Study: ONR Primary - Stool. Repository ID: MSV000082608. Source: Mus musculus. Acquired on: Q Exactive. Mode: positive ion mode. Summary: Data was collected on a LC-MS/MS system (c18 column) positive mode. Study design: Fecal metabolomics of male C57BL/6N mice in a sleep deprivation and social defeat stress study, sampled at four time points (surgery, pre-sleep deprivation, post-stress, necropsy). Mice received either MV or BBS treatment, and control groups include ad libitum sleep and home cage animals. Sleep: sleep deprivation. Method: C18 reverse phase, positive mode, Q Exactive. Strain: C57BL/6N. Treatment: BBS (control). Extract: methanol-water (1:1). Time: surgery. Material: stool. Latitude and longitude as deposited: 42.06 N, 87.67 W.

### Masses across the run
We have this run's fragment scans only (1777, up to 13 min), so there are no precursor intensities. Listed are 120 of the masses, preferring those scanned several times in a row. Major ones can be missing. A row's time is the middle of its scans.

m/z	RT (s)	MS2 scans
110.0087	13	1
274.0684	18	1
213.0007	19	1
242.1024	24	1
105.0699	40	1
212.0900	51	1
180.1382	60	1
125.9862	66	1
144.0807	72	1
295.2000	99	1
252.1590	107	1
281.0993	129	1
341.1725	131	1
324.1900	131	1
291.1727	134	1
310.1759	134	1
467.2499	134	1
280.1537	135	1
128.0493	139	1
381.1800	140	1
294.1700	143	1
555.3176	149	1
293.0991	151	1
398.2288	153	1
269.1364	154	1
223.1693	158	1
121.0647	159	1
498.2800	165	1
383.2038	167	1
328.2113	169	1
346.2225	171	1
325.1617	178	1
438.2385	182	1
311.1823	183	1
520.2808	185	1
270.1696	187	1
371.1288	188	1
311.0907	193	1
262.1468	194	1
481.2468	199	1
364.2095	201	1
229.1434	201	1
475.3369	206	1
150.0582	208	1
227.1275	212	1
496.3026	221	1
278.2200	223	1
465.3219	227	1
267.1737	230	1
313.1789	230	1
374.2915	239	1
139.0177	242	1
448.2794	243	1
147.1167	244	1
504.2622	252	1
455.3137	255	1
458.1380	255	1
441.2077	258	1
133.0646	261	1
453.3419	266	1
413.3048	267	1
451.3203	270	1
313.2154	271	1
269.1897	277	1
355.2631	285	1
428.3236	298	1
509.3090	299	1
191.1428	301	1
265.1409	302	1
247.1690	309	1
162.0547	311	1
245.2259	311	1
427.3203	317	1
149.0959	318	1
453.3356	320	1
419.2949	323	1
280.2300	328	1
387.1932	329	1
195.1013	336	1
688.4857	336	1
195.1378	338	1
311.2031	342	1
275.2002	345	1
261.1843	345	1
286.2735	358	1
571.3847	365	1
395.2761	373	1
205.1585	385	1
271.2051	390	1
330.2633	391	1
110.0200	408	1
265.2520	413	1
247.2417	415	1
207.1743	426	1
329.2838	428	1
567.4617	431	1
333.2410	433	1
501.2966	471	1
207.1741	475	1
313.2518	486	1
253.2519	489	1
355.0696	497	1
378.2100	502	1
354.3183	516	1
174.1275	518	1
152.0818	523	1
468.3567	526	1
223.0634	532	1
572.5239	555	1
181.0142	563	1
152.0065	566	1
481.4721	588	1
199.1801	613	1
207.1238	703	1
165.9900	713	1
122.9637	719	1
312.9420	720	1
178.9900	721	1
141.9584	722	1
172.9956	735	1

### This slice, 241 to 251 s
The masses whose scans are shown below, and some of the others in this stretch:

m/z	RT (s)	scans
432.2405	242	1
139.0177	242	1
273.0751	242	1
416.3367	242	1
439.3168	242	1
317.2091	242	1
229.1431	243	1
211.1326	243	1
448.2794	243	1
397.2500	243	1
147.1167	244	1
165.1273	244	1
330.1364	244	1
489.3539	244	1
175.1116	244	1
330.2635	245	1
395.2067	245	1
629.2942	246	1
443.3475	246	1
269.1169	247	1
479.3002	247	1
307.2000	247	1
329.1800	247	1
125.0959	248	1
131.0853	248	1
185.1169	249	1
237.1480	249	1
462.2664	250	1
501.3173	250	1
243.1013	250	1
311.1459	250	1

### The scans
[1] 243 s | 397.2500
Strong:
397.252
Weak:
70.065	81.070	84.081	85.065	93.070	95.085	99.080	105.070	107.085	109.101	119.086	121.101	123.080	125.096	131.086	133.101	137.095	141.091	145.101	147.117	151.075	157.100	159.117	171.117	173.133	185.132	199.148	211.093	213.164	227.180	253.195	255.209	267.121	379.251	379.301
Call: Fragments with one fitting formula: 173.133 C13H17+, 171.117 C13H15+, 159.117 C12H15+, 157.100 C12H13+, 147.117 C11H15+, 145.101 C11H13+, 133.101 C10H13+, 131.086 C10H11+, 125.096 C8H13O+, 123.080 C8H11O+, 121.101 C9H13+, 119.086 C9H11+, 109.101 C8H13+, 107.085 C8H11+, 105.070 C8H9+, 99.080 C6H11O+, 95.085 C7H11+, 93.070 C7H9+, 85.065 C5H9O+, 84.081 C5H10N+, 81.070 C6H9+, 70.065 C4H8N+. Commonly read as 84.081 (lysine or pipecolate immonium), 70.065 (proline immonium), though other structures fit. Candidate ion formulas, none certain: C21H37N2O3S+, score 0.11.

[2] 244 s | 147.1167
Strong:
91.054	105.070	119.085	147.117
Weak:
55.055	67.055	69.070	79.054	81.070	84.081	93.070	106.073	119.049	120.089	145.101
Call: Ion formula C11H15+; adduct and structure open.
Assigned peaks: 55.055 = C4H7+ (C7H8 lost); 67.055 = C5H7+ (C6H8 lost); 69.070 = C5H9+ (C6H6 lost); 79.054 = C6H7+ (C5H8 lost); 81.070 = C6H9+ (C5H6 lost); 91.054 = C7H7+ (C4H8 lost); 93.070 = C7H9+ (C4H6 lost); 105.070 = C8H9+ (C3H6 lost); 119.085 = C9H11+ (C2H4 lost); 147.117 = precursor

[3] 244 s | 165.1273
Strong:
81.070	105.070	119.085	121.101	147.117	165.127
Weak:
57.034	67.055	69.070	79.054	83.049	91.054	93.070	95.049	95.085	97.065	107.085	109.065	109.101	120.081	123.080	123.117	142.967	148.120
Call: Ion formula C11H17O+; adduct and structure open. Class: Organooxygen compounds. May be an in-source fragment.
Assigned peaks: 57.034 = C3H5O+; 67.055 = C5H7+ (C6H10O lost); 69.070 = C5H9+ (C6H8O lost); 79.054 = C6H7+ (C5H10O lost); 81.070 = C6H9+ (C5H8O lost); 83.049 = C5H7O+ (C6H10 lost); 91.054 = C7H7+ (C4H10O lost); 93.070 = C7H9+ (C4H8O lost); 95.049 = C6H7O+ (C5H10 lost); 95.085 = C7H11+ (C4H6O lost); 97.065 = C6H9O+ (C5H8 lost); 105.070 = C8H9+ (C3H8O lost); 107.085 = C8H11+ (C3H6O lost); 109.065 = C7H9O+ (C4H8 lost); 109.101 = C8H13+ (C3H4O lost); 119.085 = C9H11+ (C2H6O lost); 121.101 = C9H13+ (C2H4O lost); 123.080 = C8H11O+ (C3H6 lost); 123.117 = C9H15+ (C2H2O lost); 147.117 = C11H15+ (H2O lost); 165.127 = precursor

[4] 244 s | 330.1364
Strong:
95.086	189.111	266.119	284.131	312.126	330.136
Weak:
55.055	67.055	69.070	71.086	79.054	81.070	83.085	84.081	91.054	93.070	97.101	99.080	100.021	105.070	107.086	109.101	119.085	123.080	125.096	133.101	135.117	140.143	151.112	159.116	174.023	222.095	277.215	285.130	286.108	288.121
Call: Best ion formula, uncertain: C15H24NO5S+.
Assigned peaks: 55.055 = C4H7+; 67.055 = C5H7+; 69.070 = C5H9+; 71.086 = C5H11+; 79.054 = C6H7+; 81.070 = C6H9+; 83.085 = C6H11+; 84.081 = C5H10N+; 91.054 = C7H7+; 93.070 = C7H9+; 95.086 = C7H11+; 97.101 = C7H13+; 99.080 = C6H11O+; 100.021 = C4H6NS+; 105.070 = C8H9+; 107.086 = C8H11+; 109.101 = C8H13+; 119.085 = C9H11+; 123.080 = C8H11O+; 125.096 = C8H13O+; 133.101 = C10H13+; 135.117 = C10H15+; 140.143 = C9H18N+; 151.112 = C10H15O+; 174.023 = C6H8NO3S+; 189.111 = C9H17O4+; 222.095 = C12H16NOS+; 284.131 = C14H22NO3S+ (CH2O2 lost); 312.126 = C15H22NO4S+ (H2O lost); 330.136 = precursor

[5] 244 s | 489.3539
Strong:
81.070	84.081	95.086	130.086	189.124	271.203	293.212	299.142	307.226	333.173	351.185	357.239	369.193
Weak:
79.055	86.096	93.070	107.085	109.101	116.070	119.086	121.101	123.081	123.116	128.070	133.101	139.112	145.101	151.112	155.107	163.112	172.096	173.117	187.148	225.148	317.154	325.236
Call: Fragments with one fitting formula: 173.117 C9H17O3+, 155.107 C9H15O2+, 151.112 C10H15O+, 145.101 C11H13+, 139.112 C9H15O+, 133.101 C10H13+, 130.086 C6H12NO2+, 128.070 C6H10NO2+, 123.116 C9H15+, 123.081 C8H11O+, 121.101 C9H13+, 119.086 C9H11+, 116.070 C5H10NO2+, 109.101 C8H13+, 107.085 C8H11+, 95.086 C7H11+, 93.070 C7H9+, 86.096 C5H12N+, 84.081 C5H10N+, 81.070 C6H9+, 79.055 C6H7+. Commonly read as 84.081 (lysine or pipecolate immonium), though other structures fit.

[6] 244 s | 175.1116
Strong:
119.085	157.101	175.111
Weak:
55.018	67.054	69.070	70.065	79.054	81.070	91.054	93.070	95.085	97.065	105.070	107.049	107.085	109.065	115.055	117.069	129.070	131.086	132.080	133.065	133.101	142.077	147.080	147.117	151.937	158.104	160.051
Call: Ion formula C12H15O+; adduct and structure open. May be an in-source fragment.
Assigned peaks: 55.018 = C3H3O+; 67.054 = C5H7+; 69.070 = C5H9+; 79.054 = C6H7+ (C6H8O lost); 81.070 = C6H9+ (C6H6O lost); 91.054 = C7H7+ (C5H8O lost); 93.070 = C7H9+ (C5H6O lost); 95.085 = C7H11+ (C5H4O lost); 97.065 = C6H9O+ (C6H6 lost); 105.070 = C8H9+ (C4H6O lost); 107.049 = C7H7O+ (C5H8 lost); 107.085 = C8H11+ (C4H4O lost); 109.065 = C7H9O+ (C5H6 lost); 115.055 = C9H7+ (C3H8O lost); 117.069 = C9H9+ (C3H6O lost); 119.085 = C9H11+ (C3H4O lost); 129.070 = C10H9+ (C2H6O lost); 131.086 = C10H11+ (C2H4O lost); 133.065 = C9H9O+ (C3H6 lost); 133.101 = C10H13+ (C2H2O lost); 147.080 = C10H11O+ (C2H4 lost); 147.117 = C11H15+ (CO lost); 157.101 = C12H13+ (H2O lost); 175.111 = precursor

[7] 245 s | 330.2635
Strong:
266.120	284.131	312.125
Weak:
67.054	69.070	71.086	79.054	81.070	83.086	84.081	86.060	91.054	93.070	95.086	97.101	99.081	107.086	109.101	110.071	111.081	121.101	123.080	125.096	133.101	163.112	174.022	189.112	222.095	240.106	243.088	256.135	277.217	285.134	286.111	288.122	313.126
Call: Best ion formula, uncertain: C18H36NO4+.

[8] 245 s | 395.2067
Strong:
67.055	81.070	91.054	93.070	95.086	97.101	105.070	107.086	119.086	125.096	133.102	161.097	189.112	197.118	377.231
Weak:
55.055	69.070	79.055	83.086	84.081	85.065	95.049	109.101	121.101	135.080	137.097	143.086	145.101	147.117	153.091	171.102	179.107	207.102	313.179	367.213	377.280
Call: Losses from the precursor: CO to 367.213. Fragments with one fitting formula: 171.102 C9H15O3+, 153.091 C9H13O2+, 147.117 C11H15+, 145.101 C11H13+, 137.097 C9H13O+, 135.080 C9H11O+, 133.102 C10H13+, 125.096 C8H13O+, 121.101 C9H13+, 119.086 C9H11+, 109.101 C8H13+, 107.086 C8H11+, 105.070 C8H9+, 97.101 C7H13+, 95.086 C7H11+, 95.049 C6H7O+, 93.070 C7H9+, 91.054 C7H7+, 85.065 C5H9O+, 84.081 C5H10N+, 83.086 C6H11+, 81.070 C6H9+, 79.055 C6H7+, 69.070 C5H9+, 67.055 C5H7+, 55.055 C4H7+. Commonly read as 91.054 (benzyl or tropylium), though other structures fit.

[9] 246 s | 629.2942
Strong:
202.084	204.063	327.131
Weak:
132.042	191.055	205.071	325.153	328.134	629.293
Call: C33H42N4NaO7+; most likely C33H42N4O7 as [M+Na]+. No structure assigned. Class: Tetrapyrroles and derivatives.
Assigned peaks: 132.042 = C6H7NNaO+; 191.055 = C7H11O6+; 202.084 = C10H13NNaO2+; 204.063 = C9H11NNaO3+; 629.293 = precursor

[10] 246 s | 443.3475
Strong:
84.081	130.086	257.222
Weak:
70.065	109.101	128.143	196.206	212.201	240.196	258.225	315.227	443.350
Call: C24H47N2O5+; most likely C24H46N2O5 as [M+H]+. No structure assigned. Class: Carboxylic acids and derivatives. This scan alone may not settle the call.
Assigned peaks: 70.065 = C4H8N+; 84.081 = C5H10N+; 109.101 = C8H13+; 128.143 = C8H18N+; 130.086 = C6H12NO2+; 196.206 = C13H26N+; 212.201 = C13H26NO+; 240.196 = C14H26NO2+; 257.222 = C14H29N2O2+; 315.227 = C16H31N2O4+; 443.350 = precursor

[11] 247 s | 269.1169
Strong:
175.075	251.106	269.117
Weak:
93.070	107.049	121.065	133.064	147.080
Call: Ion formula C17H17O3+; adduct and structure open.
Assigned peaks: 93.070 = C7H9+; 107.049 = C7H7O+; 121.065 = C8H9O+; 133.064 = C9H9O+; 147.080 = C10H11O+; 175.075 = C11H11O2+ (C6H6O lost); 251.106 = C17H15O2+ (H2O lost); 269.117 = precursor

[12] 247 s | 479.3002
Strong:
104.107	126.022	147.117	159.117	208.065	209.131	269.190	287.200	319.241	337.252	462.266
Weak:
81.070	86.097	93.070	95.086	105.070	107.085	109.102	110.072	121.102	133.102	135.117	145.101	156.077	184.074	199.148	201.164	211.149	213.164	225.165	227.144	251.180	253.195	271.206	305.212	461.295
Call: C27H43O7+; most likely C27H42O7 as [M+H]+. No structure assigned. Class: Steroids and steroid derivatives. This scan alone may not settle the call.
Assigned peaks: 81.070 = C6H9+; 93.070 = C7H9+; 95.086 = C7H11+; 105.070 = C8H9+; 107.085 = C8H11+; 109.102 = C8H13+; 121.102 = C9H13+; 133.102 = C10H13+; 135.117 = C10H15+; 145.101 = C11H13+; 147.117 = C11H15+; 159.117 = C12H15+; 199.148 = C15H19+; 201.164 = C15H21+; 209.131 = C16H17+; 211.149 = C16H19+; 213.164 = C16H21+; 225.165 = C17H21+; 227.144 = C16H19O+; 251.180 = C19H23+; 253.195 = C19H25+; 269.190 = C19H25O+; 271.206 = C19H27O+; 287.200 = C19H27O2+; 305.212 = C19H29O3+; 319.241 = C24H31+; 337.252 = C24H33O+

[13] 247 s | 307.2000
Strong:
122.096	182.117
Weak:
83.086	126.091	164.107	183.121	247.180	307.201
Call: Losses from the precursor: C2H4O2 to 247.180. Fragments with one fitting formula: 164.107 C10H14NO+, 126.091 C7H12NO+, 122.096 C8H12N+, 83.086 C6H11+. Candidate ion formulas, none certain: C17H27N2O3+, score 0.18.

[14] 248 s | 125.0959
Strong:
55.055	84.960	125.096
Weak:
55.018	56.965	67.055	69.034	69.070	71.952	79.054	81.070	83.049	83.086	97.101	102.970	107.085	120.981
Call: C8H13O+; most likely C8H12O as [M+H]+. No structure assigned.

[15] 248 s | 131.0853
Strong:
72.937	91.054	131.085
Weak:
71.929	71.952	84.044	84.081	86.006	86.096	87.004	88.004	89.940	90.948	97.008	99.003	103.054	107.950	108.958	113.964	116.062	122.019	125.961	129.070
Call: Losses from the precursor: C2H4 to 103.054. Fragments with one fitting formula: 129.070 C10H9+, 103.054 C8H7+, 91.054 C7H7+. Commonly read as 91.054 (benzyl or tropylium), though other structures fit.

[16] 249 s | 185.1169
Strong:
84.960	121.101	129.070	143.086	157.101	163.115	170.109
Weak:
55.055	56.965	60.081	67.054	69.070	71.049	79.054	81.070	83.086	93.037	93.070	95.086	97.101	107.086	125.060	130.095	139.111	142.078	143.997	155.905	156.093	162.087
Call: Ion formula C10H17O3+; adduct and structure open. This scan alone may not settle the call.

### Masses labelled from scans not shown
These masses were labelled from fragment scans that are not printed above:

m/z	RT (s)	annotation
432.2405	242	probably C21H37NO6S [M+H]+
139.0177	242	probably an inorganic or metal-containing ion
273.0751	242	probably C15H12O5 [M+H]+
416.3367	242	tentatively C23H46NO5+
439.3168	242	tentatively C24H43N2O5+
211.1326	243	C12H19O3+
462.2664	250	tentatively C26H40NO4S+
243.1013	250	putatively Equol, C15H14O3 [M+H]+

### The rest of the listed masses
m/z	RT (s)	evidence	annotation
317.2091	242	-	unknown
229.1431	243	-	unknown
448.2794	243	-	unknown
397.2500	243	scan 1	unknown
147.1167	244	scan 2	C11H15+
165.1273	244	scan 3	C11H17O+
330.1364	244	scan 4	tentatively C15H24NO5S+
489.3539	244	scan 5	unknown
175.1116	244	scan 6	C12H15O+
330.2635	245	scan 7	tentatively C18H36NO4+
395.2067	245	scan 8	unknown
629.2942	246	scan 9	probably C33H42N4O7 [M+Na]+
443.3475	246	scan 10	probably C24H46N2O5 [M+H]+
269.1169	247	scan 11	C17H17O3+
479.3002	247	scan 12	probably C27H42O7 [M+H]+
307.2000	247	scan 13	unknown
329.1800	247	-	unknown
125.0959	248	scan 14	probably C8H12O [M+H]+
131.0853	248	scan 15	unknown
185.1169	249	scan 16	probably C10H17O3+
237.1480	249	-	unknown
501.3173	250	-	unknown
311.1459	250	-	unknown